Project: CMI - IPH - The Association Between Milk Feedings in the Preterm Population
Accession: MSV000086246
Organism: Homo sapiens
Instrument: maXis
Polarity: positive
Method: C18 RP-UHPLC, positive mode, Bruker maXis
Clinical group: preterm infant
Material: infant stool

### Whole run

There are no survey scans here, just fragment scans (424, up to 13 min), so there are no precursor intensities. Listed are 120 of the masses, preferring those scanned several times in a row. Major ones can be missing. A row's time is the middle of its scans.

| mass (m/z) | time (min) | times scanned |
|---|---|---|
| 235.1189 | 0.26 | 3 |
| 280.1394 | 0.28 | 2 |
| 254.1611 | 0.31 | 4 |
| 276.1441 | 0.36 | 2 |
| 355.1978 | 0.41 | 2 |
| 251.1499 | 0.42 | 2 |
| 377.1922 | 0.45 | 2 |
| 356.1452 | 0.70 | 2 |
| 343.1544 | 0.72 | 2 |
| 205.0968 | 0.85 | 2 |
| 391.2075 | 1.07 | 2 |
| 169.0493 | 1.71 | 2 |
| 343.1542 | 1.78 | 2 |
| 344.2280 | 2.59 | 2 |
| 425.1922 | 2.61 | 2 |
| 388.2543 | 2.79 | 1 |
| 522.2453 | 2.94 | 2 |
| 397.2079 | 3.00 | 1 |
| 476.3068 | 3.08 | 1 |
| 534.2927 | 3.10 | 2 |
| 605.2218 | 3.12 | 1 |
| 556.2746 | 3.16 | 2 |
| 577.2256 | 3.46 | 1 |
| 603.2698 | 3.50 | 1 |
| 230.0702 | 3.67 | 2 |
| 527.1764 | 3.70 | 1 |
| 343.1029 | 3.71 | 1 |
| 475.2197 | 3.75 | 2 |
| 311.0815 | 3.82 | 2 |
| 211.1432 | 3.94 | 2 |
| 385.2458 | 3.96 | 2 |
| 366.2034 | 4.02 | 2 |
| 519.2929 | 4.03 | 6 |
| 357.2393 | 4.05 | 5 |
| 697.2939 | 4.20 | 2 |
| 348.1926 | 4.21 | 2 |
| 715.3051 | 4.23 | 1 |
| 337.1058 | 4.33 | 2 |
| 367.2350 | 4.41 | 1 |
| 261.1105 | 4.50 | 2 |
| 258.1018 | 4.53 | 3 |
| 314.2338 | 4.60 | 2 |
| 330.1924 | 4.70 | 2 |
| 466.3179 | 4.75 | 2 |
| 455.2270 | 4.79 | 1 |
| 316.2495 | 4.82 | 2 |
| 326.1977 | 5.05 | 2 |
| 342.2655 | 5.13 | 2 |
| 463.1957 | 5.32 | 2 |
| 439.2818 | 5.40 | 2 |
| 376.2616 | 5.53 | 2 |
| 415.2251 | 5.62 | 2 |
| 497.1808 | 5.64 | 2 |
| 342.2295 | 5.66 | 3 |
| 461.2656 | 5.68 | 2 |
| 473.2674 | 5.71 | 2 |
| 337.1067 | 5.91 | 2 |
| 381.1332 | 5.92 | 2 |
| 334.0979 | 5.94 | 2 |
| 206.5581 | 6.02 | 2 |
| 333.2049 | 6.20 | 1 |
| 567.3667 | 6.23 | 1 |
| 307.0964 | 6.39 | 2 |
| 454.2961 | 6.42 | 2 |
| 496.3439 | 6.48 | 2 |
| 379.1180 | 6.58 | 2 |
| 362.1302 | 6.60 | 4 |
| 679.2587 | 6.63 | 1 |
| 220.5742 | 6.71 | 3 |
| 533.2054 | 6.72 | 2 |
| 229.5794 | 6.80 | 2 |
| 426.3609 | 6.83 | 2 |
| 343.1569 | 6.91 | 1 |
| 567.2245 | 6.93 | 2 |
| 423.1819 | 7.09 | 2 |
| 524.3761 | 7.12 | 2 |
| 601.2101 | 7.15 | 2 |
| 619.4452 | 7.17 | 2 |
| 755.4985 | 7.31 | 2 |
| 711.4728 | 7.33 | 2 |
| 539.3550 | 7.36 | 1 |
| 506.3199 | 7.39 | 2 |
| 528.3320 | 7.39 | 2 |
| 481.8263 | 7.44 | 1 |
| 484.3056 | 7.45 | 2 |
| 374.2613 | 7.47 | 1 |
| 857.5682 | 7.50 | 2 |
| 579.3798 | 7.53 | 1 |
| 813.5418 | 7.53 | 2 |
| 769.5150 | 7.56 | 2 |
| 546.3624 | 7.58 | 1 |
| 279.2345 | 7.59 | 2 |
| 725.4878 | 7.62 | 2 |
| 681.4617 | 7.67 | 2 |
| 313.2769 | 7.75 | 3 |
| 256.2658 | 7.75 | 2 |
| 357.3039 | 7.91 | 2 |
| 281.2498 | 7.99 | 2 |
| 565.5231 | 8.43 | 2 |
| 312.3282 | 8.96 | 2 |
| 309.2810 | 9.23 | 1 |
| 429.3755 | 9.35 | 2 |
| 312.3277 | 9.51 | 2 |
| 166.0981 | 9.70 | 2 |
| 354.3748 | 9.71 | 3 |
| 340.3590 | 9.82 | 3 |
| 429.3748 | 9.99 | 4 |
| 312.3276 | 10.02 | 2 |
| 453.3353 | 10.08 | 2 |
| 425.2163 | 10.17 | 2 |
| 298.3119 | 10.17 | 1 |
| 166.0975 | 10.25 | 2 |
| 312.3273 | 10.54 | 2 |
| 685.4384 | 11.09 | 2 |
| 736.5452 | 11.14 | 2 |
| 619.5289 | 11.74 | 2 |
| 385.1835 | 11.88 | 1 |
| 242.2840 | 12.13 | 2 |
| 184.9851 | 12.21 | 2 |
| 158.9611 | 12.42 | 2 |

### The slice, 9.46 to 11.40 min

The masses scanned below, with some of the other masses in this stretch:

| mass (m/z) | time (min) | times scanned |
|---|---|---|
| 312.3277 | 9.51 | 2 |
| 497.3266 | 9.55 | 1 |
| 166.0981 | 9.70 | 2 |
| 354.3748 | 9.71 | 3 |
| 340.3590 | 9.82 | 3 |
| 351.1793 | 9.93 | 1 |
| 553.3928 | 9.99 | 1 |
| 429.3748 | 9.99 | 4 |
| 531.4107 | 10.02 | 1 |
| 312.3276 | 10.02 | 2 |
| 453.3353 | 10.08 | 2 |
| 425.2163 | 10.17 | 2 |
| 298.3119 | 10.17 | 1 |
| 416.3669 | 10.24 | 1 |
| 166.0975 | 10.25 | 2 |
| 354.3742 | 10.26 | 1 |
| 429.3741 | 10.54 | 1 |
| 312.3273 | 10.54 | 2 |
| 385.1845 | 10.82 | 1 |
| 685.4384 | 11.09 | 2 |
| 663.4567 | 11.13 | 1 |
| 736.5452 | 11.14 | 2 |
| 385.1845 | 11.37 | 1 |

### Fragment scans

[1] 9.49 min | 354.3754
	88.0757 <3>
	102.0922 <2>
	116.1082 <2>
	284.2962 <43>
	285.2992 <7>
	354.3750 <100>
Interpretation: C23H48NO+; most likely C23H47NO as [M+H]+. No structure assigned. Estimated probability 0.97. Likely class: Fatty Acyls.
Peak assignments:
88.0757: C4H10NO+
102.0922: C5H12NO+
116.1082: C6H14NO+
284.2962: C18H38NO+ loss of C5H10
354.3750: precursor

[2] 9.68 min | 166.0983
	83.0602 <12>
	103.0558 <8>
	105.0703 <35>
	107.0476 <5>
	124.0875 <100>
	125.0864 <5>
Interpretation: Tentative composition C8H12N3O+. Estimated probability 0.63.
Peak assignments:
83.0602: C4H7N2+ loss of C4H5NO
124.0875: C6H10N3+ loss of C2H2O

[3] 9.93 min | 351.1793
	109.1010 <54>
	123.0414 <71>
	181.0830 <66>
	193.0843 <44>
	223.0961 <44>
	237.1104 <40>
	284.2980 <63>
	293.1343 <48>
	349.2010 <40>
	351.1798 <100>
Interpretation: Tentative composition C19H27O6+. A better scan would help confirm this. Estimated probability 0.77.
Peak assignments:
109.1010: C8H13+
193.0843: C11H13O3+ loss of C8H14O3
223.0961: C12H15O4+ loss of C7H12O2
237.1104: C13H17O4+ loss of C6H10O2
351.1798: precursor

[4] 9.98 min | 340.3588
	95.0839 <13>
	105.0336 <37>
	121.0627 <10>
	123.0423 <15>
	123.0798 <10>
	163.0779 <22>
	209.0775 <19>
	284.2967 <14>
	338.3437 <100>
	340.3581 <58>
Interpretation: Tentative composition C22H46NO+. A better scan would help confirm this.

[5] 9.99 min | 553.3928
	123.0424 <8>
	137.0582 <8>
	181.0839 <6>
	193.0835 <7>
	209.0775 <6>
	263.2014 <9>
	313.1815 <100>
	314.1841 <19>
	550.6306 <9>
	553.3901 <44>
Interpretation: C30H58NaO5S+; most likely C30H58O5S as [M+Na]+. No structure assigned. Estimated probability 0.86. Likely class: Carboxylic acids and derivatives. This ion alone may not settle the call.
Peak assignments:
181.0839: C8H14NaO3+
193.0835: C9H14NaO3+
209.0775: C9H14NaO4+
553.3901: precursor

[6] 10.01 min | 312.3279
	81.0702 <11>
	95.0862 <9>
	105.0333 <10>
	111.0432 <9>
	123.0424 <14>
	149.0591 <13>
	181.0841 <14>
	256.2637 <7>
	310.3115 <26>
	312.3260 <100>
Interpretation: C20H42NO+; most likely C20H41NO as [M+H]+. No structure assigned.

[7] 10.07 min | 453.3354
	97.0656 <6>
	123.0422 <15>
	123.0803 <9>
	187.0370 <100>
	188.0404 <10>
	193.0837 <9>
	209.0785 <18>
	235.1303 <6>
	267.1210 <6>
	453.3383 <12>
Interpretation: Tentative composition C30H45O3+. A better scan would help confirm this. Estimated probability 0.76.
Peak assignments:
97.0656: C6H9O+
123.0803: C8H11O+
187.0370: C11H7O3+
453.3383: precursor

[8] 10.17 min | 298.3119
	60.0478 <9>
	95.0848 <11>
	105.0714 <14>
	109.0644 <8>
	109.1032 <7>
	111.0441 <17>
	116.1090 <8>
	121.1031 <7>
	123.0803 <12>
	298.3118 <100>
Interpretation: Tentative composition C19H40NO+. A better scan would help confirm this.

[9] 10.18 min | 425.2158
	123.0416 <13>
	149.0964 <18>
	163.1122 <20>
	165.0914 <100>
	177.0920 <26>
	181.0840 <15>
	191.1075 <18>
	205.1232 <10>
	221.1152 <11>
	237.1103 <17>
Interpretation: Tentative composition C20H34NaO8+. The call may need more than this one scan. Estimated probability 0.64.
Peak assignments:
123.0416: C5H8NaO2+
149.0964: C10H13O+
163.1122: C11H15O+
165.0914: C10H13O2+
177.0920: C11H13O2+
181.0840: C8H14NaO3+
191.1075: C12H15O2+
205.1232: C13H17O2+

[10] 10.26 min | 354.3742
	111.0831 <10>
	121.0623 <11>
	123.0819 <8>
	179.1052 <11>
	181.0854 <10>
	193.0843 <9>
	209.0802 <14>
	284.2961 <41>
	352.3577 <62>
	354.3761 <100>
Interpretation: Tentative composition C23H48NO+.

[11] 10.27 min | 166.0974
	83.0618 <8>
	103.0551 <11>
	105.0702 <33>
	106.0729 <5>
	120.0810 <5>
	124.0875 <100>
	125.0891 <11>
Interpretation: Tentative composition C8H12N3O+. Estimated probability 0.63.
Peak assignments:
83.0618: C4H7N2+ loss of C4H5NO
124.0875: C6H10N3+ loss of C2H2O

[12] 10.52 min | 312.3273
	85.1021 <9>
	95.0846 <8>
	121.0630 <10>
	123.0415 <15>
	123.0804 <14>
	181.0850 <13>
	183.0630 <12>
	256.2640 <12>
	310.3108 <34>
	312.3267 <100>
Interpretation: C20H42NO+; most likely C20H41NO as [M+H]+. No structure assigned.

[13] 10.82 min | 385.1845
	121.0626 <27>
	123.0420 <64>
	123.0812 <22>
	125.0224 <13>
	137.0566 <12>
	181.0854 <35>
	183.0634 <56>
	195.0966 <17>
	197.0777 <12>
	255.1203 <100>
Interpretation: Tentative composition C17H30NaO8+. Estimated probability 0.60.
Peak assignments:
121.0626: C6H10NaO+
123.0420: C5H8NaO2+
123.0812: C8H11O+
137.0566: C6H10NaO2+
197.0777: C8H14NaO4+ loss of C9H16O4

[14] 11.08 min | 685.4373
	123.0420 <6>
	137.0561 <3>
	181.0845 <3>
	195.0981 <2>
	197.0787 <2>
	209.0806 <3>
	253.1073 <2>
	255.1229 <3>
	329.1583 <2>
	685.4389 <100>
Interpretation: Ion formula C42H63NaO4P+; adduct and structure open. This ion alone may not settle the call.

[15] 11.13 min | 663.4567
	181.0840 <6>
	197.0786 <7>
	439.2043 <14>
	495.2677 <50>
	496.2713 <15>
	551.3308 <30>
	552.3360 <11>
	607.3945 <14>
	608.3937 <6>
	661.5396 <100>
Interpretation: Ion formula C42H64O4P+; adduct and structure open. Estimated probability 0.97. Likely class: Organic phosphoric acids and derivatives.
Peak assignments:
439.2043: C26H32O4P+
495.2677: C30H40O4P+ loss of C12H24
551.3308: C34H48O4P+ loss of C8H16
607.3945: C38H56O4P+ loss of C4H8

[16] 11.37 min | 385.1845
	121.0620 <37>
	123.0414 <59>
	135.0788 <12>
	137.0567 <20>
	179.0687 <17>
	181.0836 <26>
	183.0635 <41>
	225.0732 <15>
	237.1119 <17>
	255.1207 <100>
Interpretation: Tentative composition C17H30NaO8+. Estimated probability 0.60.
Peak assignments:
121.0620: C6H10NaO+
123.0414: C5H8NaO2+
137.0567: C6H10NaO2+
181.0836: C8H14NaO3+
225.0732: C9H14NaO5+ loss of C8H16O3
237.1119: C11H18NaO4+ loss of C6H12O4

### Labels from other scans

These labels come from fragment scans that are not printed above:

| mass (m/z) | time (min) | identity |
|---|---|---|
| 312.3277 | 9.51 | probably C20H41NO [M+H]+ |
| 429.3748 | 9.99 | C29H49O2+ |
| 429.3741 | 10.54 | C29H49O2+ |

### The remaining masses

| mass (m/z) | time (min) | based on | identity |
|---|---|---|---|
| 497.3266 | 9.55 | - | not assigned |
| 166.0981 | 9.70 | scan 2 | tentatively C8H12N3O+ |
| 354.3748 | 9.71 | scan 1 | probably C23H47NO [M+H]+ |
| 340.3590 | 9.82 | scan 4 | tentatively C22H46NO+ |
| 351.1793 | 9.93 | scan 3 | tentatively C19H27O6+ |
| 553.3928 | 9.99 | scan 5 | probably C30H58O5S [M+Na]+ |
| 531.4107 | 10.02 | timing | probably [M+H]+ of the molecule that gives 553.3928 (C30H58O5S) |
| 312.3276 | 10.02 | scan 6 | probably C20H41NO [M+H]+ |
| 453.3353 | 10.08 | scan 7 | tentatively C30H45O3+ |
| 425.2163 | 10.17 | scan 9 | tentatively C20H34NaO8+ |
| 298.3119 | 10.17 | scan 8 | tentatively C19H40NO+ |
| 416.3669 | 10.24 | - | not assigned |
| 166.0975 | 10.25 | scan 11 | tentatively C8H12N3O+ |
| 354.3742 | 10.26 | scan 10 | tentatively C23H48NO+ |
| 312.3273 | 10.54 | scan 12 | probably C20H41NO [M+H]+ |
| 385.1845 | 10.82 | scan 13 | tentatively C17H30NaO8+ |
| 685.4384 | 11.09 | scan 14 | probably C42H63NaO4P+ |
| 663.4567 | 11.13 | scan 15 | C42H64O4P+ |
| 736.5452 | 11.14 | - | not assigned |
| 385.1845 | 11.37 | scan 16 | tentatively C17H30NaO8+ |

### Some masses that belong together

- At 9.99 min, 2 masses probably come from one molecule, C30H58O5S: 553.3928 [M+Na]+ and 531.4107 [M+H]+.